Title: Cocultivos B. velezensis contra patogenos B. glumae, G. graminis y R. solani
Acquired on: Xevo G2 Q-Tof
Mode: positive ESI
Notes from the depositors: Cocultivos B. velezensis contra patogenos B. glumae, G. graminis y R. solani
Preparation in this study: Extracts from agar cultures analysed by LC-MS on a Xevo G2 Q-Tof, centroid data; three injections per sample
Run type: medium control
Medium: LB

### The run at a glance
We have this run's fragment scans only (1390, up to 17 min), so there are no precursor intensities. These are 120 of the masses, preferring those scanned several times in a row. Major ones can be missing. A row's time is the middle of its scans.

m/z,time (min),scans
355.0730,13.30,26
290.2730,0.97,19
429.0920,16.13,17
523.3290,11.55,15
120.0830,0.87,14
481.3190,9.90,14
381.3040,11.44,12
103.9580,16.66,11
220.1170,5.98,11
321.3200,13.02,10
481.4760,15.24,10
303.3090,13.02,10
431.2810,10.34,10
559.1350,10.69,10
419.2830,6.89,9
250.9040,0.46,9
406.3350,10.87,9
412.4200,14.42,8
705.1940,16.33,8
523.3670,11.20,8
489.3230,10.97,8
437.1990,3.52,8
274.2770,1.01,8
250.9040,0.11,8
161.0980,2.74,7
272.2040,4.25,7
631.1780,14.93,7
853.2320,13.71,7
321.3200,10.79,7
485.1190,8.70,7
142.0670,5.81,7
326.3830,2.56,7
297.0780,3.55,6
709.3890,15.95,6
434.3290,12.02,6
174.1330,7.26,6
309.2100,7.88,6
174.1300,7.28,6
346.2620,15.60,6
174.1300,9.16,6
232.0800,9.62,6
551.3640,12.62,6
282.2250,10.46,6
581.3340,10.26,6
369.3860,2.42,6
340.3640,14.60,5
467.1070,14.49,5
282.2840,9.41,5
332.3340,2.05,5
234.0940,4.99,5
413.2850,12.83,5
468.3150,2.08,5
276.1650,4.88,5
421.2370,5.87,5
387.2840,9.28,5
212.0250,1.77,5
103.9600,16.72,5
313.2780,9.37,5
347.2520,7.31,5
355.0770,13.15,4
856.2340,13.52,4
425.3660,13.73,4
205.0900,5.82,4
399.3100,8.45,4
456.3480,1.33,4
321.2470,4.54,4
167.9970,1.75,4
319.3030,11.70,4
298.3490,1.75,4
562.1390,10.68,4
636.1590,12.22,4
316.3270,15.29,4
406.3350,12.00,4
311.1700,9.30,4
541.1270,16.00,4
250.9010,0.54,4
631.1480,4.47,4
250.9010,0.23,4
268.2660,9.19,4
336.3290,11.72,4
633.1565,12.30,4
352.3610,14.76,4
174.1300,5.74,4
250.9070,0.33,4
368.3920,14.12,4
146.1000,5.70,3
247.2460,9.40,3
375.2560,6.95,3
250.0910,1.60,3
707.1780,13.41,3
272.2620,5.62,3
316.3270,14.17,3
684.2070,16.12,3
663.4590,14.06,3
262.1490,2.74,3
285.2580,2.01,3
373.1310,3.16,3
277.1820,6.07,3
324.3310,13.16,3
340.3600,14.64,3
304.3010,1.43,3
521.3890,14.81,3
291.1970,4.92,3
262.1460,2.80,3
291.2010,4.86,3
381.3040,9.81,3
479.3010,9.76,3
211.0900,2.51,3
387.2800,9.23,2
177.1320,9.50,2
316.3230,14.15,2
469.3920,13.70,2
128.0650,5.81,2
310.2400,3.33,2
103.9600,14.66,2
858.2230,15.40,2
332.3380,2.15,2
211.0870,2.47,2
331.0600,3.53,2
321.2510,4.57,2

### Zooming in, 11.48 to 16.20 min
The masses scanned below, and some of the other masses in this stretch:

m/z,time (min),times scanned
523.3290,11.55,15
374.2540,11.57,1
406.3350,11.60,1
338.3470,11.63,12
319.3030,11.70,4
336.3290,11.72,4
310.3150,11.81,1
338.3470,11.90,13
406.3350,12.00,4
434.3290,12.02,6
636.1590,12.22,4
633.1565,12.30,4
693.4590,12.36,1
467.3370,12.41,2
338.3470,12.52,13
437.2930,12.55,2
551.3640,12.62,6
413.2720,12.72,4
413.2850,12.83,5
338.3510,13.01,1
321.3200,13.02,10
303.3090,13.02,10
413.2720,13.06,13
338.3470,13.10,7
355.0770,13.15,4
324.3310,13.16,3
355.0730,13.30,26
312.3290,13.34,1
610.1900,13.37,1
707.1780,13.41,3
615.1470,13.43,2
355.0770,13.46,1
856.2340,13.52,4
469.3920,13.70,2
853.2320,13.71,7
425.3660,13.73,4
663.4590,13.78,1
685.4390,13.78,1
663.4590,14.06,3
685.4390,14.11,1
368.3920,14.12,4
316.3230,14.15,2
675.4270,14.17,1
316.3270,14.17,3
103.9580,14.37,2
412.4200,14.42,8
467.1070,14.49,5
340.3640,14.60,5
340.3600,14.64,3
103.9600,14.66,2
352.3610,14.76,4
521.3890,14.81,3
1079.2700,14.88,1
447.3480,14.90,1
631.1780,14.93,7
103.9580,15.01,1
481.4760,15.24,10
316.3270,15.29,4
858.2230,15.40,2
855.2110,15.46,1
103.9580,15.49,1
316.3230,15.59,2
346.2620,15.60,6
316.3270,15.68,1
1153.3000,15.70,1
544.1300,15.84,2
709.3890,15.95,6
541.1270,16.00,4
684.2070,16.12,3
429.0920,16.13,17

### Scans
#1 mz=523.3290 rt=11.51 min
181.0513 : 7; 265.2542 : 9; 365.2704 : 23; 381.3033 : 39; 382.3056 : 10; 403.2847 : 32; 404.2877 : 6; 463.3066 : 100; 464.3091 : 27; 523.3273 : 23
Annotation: Likely formula C27H48O8 ([M+Na]+, ion C27H48NaO8+).
Peaks:
m/z 181.0513 C9H9O4+
m/z 265.2542 C18H33O+
m/z 381.3033 C23H41O4+
m/z 403.2847 C23H40NaO4+
m/z 463.3066 C25H44NaO6+ (C2H4O2 lost)
m/z 523.3273 C27H48NaO8+ precursor

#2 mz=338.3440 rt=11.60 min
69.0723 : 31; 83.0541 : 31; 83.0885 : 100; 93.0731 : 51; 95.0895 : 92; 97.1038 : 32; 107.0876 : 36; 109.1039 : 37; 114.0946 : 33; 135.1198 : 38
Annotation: Ion formula C22H44NO+; adduct and structure open. Much of the strong signal is not assigned to this ion.

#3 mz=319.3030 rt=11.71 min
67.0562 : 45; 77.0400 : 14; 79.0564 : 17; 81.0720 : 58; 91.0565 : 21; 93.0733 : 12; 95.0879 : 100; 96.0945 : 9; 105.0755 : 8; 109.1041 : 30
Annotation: Best ion formula, uncertain: C22H39O+. Much of the strong signal is not assigned to this ion.

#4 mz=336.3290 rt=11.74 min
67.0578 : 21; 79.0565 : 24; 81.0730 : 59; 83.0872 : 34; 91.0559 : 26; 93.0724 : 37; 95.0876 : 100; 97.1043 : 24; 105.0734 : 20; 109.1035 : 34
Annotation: No annotation.

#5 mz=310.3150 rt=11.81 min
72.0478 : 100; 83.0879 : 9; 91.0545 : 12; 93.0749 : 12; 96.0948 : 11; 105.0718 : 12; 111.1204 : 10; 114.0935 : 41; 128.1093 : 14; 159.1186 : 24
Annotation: Low-mass fragments fit 91.0545 C7H7+.

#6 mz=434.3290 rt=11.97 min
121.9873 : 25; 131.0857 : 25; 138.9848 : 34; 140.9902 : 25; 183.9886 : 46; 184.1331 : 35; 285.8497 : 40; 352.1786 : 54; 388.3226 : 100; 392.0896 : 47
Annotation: Best ion formula, uncertain: C26H44NO4+. Much of the strong signal is not assigned to this ion.

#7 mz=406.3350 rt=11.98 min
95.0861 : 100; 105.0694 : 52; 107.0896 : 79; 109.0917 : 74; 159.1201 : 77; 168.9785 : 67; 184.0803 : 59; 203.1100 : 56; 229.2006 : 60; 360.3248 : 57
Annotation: Ion formula C25H44NO3+; adduct and structure open. Much of the strong signal is not assigned to this ion.

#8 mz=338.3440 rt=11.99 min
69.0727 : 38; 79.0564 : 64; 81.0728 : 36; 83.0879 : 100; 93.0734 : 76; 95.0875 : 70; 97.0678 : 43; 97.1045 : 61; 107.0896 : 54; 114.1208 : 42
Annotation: Ion formula C22H44NO+; adduct and structure open. Much of the strong signal is not assigned to this ion.

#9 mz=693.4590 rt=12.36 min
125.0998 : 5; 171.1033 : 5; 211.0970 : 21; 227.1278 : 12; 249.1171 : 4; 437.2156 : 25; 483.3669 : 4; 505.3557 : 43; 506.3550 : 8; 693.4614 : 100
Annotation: Best ion formula, uncertain: C37H66NaO10+.
Peaks:
m/z 171.1033 C9H15O3+
m/z 211.0970 C11H15O4+
m/z 227.1278 C10H20NaO4+
m/z 437.2156 C21H34NaO8+
m/z 483.3669 C26H52NaO6+
m/z 693.4614 C37H66NaO10+ precursor

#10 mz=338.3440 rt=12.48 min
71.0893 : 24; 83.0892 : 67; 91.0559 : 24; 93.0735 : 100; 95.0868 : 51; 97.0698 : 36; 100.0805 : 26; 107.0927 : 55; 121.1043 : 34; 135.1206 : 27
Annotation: Ion formula C22H44NO+; adduct and structure open. Much of the strong signal is not assigned to this ion.

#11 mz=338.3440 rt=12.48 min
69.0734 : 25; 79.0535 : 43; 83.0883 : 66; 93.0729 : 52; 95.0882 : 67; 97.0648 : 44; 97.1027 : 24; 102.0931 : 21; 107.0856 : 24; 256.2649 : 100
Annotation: Ion formula C22H44NO+; adduct and structure open. Much of the strong signal is not assigned to this ion.

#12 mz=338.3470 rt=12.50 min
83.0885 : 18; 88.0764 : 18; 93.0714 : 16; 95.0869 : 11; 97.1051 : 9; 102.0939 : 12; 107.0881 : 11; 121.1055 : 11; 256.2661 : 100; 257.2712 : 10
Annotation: Low-mass fragments fit 95.0869 C7H11+, 88.0764 C4H10NO+.

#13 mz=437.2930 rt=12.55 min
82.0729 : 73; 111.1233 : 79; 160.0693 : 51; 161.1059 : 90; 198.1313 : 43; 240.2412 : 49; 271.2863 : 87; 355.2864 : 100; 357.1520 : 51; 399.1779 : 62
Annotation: Best ion formula, uncertain: C25H41O6+.

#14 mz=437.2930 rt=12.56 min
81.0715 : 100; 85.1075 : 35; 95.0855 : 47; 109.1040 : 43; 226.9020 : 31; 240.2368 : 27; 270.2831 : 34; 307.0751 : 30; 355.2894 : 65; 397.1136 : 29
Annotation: Best ion formula, uncertain: C25H41O6+.

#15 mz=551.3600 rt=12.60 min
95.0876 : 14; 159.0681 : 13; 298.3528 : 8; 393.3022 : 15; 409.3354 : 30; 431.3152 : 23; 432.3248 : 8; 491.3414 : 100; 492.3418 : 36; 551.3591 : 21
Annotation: Best ion formula, uncertain: C29H52NaO8+. This spectrum alone may not be enough to confirm it.
Peaks:
m/z 393.3022 C24H41O4+
m/z 409.3354 C25H45O4+
m/z 431.3152 C25H44NaO4+
m/z 491.3414 C29H47O6+
m/z 551.3591 C29H52NaO8+ precursor

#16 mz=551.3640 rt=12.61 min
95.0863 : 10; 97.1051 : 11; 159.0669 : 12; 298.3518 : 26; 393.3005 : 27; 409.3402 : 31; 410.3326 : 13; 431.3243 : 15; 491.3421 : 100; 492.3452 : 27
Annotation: Losses from the precursor: C2H4O2 to 491.3421. Low-mass fragments fit 95.0863 C7H11+.

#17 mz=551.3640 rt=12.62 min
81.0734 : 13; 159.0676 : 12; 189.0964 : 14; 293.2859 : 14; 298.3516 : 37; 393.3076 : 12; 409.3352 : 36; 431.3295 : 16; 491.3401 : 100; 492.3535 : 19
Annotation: Best ion formula, uncertain: C32H47N4O4+.
Peaks:
m/z 159.0676 C8H7N4+
m/z 293.2859 C20H37O+
m/z 431.3295 C26H43N2O3+
m/z 491.3401 C30H43N4O2+ (C2H4O2 lost)

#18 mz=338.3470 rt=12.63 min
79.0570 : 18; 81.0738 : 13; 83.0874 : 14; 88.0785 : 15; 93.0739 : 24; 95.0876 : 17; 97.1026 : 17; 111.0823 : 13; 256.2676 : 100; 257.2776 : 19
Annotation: Low-mass fragments fit 97.1026 C7H13+.

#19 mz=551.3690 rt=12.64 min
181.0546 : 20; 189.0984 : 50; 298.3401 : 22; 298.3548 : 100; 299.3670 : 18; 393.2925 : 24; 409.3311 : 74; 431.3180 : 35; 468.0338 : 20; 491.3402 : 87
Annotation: No confident match or formula.

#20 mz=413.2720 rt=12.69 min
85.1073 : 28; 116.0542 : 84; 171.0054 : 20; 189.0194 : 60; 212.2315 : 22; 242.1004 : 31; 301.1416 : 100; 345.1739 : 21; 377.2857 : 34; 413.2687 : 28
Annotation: Unassigned.

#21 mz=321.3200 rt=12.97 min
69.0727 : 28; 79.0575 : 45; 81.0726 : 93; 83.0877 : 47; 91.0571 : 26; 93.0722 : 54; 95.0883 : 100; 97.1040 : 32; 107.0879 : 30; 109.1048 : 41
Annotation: Unassigned.

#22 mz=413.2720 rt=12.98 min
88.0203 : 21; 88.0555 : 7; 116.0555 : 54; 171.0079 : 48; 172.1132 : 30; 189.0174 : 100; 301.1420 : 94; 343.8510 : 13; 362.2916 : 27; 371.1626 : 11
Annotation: Low-mass fragments fit 172.1132 C12H14N+.

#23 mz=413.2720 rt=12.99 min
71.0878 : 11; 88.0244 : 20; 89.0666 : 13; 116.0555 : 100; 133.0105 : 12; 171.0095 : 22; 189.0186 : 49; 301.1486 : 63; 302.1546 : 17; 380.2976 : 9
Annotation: Unknown.

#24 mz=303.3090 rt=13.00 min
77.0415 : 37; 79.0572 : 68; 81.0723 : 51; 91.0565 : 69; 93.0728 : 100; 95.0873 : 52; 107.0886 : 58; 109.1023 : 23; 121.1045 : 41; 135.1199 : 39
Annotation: Not annotated.

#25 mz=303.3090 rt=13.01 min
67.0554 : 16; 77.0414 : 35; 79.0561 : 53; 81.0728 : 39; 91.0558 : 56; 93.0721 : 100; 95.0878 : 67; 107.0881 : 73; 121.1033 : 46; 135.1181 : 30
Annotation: Low-mass fragments fit 67.0554 C5H7+.

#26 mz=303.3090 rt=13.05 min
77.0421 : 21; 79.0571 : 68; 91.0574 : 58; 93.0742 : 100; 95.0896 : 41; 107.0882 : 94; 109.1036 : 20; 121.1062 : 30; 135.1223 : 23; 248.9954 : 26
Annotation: No confident match or formula.

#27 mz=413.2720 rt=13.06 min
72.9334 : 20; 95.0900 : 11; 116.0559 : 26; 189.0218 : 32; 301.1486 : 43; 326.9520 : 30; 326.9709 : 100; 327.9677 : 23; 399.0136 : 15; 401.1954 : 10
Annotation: No annotation.

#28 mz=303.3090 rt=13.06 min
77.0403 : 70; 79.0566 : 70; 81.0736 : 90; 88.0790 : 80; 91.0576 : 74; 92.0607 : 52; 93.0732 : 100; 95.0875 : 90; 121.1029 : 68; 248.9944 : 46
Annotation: No confident match or formula.

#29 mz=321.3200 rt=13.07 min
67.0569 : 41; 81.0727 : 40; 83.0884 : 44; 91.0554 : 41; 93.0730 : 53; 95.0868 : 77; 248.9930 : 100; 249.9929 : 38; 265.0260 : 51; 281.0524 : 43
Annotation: Low-mass fragments fit 95.0868 C7H11+, 91.0554 C7H7+. Often a marker: 91.0554 (benzyl or tropylium); isomers are possible.

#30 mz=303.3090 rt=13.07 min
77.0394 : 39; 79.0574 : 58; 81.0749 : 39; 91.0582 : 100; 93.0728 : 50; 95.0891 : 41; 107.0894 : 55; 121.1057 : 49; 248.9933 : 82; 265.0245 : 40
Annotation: Low-mass fragments fit 77.0394 C6H5+.

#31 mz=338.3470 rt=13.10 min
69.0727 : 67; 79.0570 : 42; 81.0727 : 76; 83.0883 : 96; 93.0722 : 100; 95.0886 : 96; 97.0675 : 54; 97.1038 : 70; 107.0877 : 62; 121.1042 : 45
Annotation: Unassigned.

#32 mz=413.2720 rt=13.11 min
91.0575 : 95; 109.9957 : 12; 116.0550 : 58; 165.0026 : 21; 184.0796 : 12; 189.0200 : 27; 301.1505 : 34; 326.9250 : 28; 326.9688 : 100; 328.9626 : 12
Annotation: Unassigned.

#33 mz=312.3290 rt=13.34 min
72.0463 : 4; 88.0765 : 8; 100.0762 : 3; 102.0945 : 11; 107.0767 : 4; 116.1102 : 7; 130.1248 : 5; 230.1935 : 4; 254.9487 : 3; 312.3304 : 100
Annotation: Low-mass fragments fit 88.0765 C4H10NO+.

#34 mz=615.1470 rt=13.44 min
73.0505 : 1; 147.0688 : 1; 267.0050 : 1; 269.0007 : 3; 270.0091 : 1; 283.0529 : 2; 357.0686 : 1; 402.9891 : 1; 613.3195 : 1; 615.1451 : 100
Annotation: Formula candidates: C26H28N2NaO14+, score 0.12.

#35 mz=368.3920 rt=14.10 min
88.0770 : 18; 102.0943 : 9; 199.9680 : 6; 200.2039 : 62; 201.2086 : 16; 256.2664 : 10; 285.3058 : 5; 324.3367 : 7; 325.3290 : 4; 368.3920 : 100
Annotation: Best ion formula, uncertain: C24H50NO+.

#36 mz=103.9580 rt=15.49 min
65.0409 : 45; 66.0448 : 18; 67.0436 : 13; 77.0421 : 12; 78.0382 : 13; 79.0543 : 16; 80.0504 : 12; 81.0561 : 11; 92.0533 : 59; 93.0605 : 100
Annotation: Not annotated.

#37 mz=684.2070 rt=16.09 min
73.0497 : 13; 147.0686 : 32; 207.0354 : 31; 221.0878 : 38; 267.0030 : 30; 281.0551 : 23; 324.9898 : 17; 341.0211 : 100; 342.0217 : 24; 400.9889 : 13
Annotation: Reads as siloxane background ion.

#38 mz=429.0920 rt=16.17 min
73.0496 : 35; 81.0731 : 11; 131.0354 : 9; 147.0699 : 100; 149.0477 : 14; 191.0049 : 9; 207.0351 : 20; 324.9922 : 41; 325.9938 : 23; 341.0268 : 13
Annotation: Reads as siloxane background ion.

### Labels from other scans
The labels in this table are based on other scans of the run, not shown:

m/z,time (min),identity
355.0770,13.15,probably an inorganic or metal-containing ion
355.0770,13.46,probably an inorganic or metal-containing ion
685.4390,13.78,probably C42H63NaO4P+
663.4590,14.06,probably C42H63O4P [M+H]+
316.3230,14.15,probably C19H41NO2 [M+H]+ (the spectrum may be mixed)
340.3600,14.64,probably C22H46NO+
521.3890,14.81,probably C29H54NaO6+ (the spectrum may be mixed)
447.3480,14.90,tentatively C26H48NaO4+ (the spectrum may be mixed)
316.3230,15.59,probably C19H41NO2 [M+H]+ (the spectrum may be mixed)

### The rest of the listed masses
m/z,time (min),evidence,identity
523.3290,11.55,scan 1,probably C27H48O8 [M+Na]+
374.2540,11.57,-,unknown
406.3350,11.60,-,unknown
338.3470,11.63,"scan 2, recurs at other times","probably C22H44NO+ (the spectrum may be mixed) (perhaps background, or a peak's tail)"
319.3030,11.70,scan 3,tentatively C22H39O+ (the spectrum may be mixed)
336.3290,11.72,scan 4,unknown
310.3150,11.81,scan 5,unknown
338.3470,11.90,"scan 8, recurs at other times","probably C22H44NO+ (the spectrum may be mixed) (perhaps background, or a peak's tail)"
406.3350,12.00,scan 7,probably C25H44NO3+ (the spectrum may be mixed)
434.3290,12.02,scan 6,tentatively C26H44NO4+ (the spectrum may be mixed)
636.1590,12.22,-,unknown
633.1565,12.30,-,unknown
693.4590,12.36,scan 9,tentatively C37H66NaO10+
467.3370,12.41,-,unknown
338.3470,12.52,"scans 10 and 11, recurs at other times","probably C22H44NO+ (the spectrum may be mixed) (perhaps background, or a peak's tail)"
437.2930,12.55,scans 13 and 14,tentatively C25H41O6+
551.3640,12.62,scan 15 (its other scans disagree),tentatively C29H52NaO8+
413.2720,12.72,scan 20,unknown
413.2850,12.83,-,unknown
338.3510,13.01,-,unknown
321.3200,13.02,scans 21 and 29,unknown
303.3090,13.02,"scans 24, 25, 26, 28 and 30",unknown
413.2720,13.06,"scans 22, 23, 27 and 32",unknown
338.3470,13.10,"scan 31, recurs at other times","unknown (perhaps background, or a peak's tail)"
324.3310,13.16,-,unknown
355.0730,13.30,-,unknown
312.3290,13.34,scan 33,unknown
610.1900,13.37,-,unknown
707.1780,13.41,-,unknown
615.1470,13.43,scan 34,unknown
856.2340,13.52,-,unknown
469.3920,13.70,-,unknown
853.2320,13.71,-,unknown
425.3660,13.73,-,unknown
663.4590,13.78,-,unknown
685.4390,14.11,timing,probably [M+Na]+ of the molecule that gives 663.4590 (C42H63O4P)
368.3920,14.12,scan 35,tentatively C24H50NO+
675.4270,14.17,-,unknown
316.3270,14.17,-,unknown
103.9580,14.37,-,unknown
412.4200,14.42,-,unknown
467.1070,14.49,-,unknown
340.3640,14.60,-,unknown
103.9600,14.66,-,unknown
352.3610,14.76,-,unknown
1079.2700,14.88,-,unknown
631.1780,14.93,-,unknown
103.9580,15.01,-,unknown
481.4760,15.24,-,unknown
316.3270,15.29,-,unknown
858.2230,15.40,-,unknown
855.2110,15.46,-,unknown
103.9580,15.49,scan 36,unknown
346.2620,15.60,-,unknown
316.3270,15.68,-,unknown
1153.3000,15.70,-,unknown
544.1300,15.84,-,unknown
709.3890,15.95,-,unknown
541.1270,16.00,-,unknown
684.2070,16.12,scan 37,probably a siloxane background ion
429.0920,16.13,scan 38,probably a siloxane background ion

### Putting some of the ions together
- At 14.06 min, 2 masses probably come from one molecule, C42H63O4P: 663.4590 [M+H]+ and 685.4390 [M+Na]+.